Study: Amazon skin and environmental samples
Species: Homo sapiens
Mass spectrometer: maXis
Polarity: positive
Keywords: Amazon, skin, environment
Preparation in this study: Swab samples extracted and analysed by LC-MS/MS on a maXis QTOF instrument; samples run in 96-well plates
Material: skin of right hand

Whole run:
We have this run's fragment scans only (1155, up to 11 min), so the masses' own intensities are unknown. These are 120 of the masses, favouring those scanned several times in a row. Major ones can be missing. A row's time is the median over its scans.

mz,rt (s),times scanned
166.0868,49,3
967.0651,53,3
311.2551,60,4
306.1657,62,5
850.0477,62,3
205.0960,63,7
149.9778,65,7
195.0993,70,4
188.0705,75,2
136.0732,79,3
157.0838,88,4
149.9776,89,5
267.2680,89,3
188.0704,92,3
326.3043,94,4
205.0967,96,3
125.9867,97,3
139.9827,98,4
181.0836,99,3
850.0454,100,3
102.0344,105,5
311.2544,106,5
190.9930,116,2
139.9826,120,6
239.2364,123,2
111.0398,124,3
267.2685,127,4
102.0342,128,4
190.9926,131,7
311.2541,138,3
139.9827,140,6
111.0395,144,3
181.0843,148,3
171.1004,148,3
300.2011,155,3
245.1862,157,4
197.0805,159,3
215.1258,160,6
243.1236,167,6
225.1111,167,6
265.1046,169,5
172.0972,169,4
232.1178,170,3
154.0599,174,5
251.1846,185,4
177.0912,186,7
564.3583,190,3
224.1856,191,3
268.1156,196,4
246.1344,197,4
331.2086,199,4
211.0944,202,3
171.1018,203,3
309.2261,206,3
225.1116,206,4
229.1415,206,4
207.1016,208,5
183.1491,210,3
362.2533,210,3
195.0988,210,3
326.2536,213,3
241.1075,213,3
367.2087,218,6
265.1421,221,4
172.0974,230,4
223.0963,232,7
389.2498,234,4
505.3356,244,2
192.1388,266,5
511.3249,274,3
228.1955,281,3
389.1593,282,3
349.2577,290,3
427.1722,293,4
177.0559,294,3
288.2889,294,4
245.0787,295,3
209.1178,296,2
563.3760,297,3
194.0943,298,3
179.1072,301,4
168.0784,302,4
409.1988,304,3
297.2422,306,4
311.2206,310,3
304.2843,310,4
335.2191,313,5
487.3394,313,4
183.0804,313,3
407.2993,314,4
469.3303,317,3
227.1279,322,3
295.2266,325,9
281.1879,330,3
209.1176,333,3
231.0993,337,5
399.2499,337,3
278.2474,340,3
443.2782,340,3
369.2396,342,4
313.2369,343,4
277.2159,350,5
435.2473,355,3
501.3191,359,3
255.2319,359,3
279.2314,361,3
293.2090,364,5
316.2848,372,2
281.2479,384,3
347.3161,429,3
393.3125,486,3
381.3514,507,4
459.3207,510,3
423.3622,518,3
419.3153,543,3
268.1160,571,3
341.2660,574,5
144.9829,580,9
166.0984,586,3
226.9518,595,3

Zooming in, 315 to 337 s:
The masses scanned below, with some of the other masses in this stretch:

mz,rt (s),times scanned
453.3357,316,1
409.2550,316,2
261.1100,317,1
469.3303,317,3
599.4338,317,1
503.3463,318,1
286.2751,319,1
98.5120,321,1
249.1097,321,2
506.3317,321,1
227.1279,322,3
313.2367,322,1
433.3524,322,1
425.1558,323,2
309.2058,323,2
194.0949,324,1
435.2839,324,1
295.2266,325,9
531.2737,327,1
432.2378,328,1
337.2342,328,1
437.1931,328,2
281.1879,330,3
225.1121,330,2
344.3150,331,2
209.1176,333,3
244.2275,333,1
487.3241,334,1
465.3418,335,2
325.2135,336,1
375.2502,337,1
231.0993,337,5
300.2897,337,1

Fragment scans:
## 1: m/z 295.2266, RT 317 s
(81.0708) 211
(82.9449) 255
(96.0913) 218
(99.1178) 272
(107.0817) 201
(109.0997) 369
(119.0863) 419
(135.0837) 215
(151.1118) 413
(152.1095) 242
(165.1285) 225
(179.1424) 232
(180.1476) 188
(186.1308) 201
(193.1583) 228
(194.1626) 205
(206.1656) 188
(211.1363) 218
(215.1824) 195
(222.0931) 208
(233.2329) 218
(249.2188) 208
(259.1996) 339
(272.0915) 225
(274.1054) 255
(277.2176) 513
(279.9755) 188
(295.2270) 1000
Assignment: Composition C18H31O3+; not identified further. Some main peaks are unassigned, so the spectrum may be mixed.

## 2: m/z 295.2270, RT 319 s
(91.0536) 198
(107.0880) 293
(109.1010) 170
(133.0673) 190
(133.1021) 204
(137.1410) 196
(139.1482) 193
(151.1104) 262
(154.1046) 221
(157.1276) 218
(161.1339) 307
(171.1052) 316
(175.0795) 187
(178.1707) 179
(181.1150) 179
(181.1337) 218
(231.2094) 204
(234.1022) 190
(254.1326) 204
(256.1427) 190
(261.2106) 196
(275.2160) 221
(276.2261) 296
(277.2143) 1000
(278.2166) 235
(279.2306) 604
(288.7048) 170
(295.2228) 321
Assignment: Mass differences fit CH2O2 + H2O to 231.2094. Composition C18H31O3+; not identified further. Some main peaks are unassigned, so the spectrum may be mixed.

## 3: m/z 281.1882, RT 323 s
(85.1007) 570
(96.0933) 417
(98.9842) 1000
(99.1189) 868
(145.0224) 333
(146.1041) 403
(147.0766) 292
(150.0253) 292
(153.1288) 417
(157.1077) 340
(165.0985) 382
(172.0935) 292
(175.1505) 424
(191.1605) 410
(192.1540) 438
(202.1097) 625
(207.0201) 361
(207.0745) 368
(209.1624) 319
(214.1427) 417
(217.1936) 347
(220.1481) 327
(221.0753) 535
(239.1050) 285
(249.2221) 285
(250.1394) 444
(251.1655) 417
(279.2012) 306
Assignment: Tentative composition C13H30O4P+. Some main peaks are unassigned, so the spectrum may be mixed.

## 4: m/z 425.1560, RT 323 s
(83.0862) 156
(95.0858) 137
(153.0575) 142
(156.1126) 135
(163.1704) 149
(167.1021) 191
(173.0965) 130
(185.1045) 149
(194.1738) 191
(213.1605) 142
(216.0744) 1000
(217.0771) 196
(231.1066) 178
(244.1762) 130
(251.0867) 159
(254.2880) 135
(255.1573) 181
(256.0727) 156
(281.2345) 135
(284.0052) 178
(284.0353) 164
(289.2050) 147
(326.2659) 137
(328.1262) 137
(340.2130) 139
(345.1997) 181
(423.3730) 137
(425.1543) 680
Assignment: Tentative composition C22H26NaO7+. A better scan would help confirm this.

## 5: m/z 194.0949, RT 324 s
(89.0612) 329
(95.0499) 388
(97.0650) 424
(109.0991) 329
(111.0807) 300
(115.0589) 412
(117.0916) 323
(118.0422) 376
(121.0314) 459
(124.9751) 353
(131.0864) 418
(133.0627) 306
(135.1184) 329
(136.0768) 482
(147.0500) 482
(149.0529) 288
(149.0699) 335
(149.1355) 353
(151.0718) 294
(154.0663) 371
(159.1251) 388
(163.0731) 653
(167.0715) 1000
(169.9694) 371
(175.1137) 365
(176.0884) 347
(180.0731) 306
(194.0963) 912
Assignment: Fragments with one fitting formula: 131.0864 C10H11+, 117.0916 C6H13O2+, 95.0499 C6H7O+. Formula: undetermined. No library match.

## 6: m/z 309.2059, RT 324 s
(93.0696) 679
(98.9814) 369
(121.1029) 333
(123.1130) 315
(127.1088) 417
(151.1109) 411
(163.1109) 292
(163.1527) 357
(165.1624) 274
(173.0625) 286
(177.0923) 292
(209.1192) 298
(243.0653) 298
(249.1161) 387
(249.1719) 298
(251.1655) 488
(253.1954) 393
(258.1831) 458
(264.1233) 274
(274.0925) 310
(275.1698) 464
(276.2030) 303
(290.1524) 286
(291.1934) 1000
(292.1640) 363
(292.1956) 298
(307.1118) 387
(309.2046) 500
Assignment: Tentative composition C18H29O4+. Some main peaks are unassigned, so the spectrum may be mixed.

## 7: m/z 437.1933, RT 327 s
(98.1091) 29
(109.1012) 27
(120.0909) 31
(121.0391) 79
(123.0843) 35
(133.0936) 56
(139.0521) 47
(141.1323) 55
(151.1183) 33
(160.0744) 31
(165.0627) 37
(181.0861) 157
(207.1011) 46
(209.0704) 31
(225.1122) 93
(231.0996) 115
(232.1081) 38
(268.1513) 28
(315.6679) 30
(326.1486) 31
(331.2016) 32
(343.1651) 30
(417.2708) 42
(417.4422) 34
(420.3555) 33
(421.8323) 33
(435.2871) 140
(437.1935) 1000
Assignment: Tentative composition C24H30NaO6+.

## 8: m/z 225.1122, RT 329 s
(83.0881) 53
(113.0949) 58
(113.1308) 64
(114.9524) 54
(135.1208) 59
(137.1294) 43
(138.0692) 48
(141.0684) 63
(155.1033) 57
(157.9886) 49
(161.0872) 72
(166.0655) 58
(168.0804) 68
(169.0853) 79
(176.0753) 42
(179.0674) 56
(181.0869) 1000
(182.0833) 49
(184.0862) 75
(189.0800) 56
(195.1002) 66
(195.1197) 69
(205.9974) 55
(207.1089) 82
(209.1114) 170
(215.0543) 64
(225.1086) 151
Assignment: C12H17O4+; most likely C12H16O4 as [M+H]+. No structure assigned.
Chance of each structure for C12H16O4 [M+H]+: 3-(2,3,6-trimethoxyphenyl)propanal, COc1ccc(OC)c(OC)c1CCC=O, p=0.09 | 3,4,5-Trimethoxyphenyl-2-propanone, COc1cc(CC(C)=O)cc(OC)c1OC, p=0.04 | 3-(5-hydroxy-2,3-dimethoxyphenyl)butanal, COc1cc(O)cc(C(C)CC=O)c1OC, p=0.03 | other, p=0.84

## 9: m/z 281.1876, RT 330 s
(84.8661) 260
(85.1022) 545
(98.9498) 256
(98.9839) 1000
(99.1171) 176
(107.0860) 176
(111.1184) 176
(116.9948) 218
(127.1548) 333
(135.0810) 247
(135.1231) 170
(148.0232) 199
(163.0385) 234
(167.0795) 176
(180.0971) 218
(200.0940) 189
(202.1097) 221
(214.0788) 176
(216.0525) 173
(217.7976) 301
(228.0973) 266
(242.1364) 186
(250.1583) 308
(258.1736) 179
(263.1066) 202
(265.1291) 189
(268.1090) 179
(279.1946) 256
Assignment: Tentative composition C13H30O4P+. Some main peaks are unassigned, so the spectrum may be mixed.

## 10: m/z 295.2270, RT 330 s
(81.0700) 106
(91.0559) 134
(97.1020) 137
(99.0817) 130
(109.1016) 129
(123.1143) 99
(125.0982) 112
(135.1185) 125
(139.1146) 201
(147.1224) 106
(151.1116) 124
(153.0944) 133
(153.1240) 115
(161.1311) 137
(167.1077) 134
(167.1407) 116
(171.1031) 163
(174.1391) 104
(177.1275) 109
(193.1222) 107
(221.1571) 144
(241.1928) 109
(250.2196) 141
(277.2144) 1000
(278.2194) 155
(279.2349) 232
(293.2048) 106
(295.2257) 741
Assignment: Composition C18H31O3+; not identified further. A better scan would help confirm this.

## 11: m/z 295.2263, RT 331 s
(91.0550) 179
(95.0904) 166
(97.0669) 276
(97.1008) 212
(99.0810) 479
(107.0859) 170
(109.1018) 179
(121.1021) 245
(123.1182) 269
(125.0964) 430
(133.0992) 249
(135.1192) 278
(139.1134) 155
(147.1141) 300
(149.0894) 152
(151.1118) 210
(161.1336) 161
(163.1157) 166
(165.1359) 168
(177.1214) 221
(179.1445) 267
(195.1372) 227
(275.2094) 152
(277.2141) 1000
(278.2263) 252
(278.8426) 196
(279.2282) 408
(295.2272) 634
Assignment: Mass differences fit H2O to 277.2141. Composition C18H31O3+; not identified further.

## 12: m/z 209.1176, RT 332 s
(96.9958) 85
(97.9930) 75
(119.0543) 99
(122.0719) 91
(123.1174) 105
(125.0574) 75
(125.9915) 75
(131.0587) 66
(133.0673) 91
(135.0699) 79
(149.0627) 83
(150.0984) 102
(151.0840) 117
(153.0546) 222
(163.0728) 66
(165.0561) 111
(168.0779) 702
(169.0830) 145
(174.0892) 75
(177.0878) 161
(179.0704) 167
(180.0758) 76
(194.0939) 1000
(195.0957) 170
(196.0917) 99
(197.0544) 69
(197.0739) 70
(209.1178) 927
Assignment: Mass differences fit C4H8 to 153.0546, C3H2O3 to 123.1174. C12H17O3+; most likely C12H16O3 as [M+H]+. No structure assigned. A better scan would help confirm this.
Chance of each structure for C12H16O3 [M+H]+: Elemicin, C=CCc1cc(OC)c(OC)c(OC)c1, p=0.21 | alpha-Asarone, CC=Cc1cc(OC)c(OC)cc1OC, p=0.11 | Isoelemicin, CC=Cc1cc(OC)c(OC)c(OC)c1, p=0.11 | 1,3,5-trimethoxy-2-prop-2-enylbenzene, C=CCc1c(OC)cc(OC)cc1OC, p=0.05 | other, p=0.52

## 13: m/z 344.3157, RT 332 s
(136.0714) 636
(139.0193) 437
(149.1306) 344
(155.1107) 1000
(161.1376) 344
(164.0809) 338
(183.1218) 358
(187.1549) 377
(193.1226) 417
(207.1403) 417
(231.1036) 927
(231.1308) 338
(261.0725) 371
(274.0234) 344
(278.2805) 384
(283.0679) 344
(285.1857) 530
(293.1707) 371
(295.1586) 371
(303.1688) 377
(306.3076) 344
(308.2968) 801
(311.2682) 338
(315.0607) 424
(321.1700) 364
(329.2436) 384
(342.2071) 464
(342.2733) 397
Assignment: Tentative composition C20H42NO3+. Some main peaks are unassigned, so the spectrum may be mixed.

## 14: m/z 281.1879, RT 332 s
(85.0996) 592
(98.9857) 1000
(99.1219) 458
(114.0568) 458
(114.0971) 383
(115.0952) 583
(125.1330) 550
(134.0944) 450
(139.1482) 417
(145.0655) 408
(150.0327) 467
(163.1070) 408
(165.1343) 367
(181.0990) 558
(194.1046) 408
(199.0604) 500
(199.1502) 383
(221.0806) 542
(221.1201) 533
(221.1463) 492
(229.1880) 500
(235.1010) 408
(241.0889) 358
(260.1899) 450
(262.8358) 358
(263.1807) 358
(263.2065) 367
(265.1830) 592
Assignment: Fragments with one fitting formula: 163.1070 C6H15N2O3+, 139.1482 C10H19+, 125.1330 C9H17+. Formula: undetermined. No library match.

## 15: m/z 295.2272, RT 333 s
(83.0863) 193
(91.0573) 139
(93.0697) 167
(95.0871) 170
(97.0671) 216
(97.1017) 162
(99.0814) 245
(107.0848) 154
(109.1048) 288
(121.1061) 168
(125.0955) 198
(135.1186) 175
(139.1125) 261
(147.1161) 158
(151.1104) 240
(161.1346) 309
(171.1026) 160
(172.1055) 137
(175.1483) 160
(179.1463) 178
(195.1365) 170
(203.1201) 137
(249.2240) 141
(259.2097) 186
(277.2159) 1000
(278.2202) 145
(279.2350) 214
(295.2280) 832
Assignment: Mass differences fit H2O to 277.2159. Composition C18H31O3+; not identified further.

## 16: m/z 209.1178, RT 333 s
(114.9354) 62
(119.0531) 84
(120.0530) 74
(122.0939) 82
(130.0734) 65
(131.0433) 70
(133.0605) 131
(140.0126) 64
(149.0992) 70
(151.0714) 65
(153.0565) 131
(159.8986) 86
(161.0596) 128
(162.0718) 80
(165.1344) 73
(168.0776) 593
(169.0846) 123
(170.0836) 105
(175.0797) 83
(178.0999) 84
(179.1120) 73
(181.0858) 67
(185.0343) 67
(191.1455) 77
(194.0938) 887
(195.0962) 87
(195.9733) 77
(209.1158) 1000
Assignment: Composition C12H17O3+; not identified further. A better scan would help confirm this.
Chance of each structure for C12H16O3 [M+H]+: Elemicin, C=CCc1cc(OC)c(OC)c(OC)c1, p=0.21 | Isoelemicin, CC=Cc1cc(OC)c(OC)c(OC)c1, p=0.09 | gamma-Asarone, C=CCc1cc(OC)c(OC)cc1OC, p=0.07 | alpha-Asarone, CC=Cc1cc(OC)c(OC)cc1OC, p=0.07 | 1,3,5-trimethoxy-2-prop-2-enylbenzene, C=CCc1c(OC)cc(OC)cc1OC, p=0.05 | other, p=0.51

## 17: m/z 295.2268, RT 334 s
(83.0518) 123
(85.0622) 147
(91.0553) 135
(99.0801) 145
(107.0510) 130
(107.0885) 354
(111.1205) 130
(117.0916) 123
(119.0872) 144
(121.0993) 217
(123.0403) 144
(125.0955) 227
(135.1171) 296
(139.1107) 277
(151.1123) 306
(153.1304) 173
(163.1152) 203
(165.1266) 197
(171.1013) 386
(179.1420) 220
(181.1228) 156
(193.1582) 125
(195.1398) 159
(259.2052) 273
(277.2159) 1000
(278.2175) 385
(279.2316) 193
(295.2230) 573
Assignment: Mass differences fit H2O to 277.2159, 2 H2O to 259.2052. Fragments with one fitting formula: 151.1123 C10H15O+, 135.1171 C10H15+, 117.0916 C6H13O2+. Formula: undetermined. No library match.

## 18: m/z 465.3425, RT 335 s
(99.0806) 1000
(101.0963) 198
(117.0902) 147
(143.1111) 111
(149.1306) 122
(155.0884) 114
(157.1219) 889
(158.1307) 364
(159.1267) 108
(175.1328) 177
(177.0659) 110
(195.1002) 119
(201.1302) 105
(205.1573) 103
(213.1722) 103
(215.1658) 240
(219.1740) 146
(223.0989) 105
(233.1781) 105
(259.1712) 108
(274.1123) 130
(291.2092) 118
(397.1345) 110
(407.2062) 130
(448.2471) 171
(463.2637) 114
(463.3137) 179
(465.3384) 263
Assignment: Tentative composition C24H49O8+.

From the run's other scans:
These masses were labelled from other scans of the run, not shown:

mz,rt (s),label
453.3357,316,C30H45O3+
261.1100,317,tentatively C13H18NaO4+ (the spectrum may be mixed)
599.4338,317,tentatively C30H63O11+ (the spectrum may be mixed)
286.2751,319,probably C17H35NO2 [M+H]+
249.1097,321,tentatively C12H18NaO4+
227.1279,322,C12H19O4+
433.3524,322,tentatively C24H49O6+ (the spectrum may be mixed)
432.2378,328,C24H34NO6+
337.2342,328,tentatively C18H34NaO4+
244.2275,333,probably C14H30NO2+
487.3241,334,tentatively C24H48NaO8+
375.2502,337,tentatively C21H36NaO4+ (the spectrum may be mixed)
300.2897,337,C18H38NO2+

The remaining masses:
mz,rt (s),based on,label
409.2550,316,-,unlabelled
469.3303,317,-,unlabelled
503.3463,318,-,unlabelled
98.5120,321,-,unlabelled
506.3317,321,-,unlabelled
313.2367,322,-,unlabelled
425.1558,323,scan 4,tentatively C22H26NaO7+
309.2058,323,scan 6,tentatively C18H29O4+ (the spectrum may be mixed)
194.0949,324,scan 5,unlabelled
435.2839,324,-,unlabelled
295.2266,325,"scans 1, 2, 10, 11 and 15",probably C18H31O3+ (the spectrum may be mixed)
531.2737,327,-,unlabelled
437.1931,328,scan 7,tentatively C24H30NaO6+
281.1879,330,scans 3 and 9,"tentatively C13H30O4P+ (the spectrum may be mixed), in a PEG-type series, so probably a contaminant"
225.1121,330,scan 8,probably C12H16O4 [M+H]+
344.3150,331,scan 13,tentatively C20H42NO3+ (the spectrum may be mixed)
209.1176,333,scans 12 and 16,probably C12H16O3 [M+H]+
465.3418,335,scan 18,tentatively C24H49O8+
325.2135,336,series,"likely a PEG-type polymer or detergent, in a series 44.026 Da apart in neutral mass"
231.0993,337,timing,probably [M+Na]+ of the molecule that gives 209.1176 (C12H16O3)

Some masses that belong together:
- At 333 s, 2 masses probably come from one molecule, C12H16O3: 209.1176 [M+H]+ and 231.0993 [M+Na]+.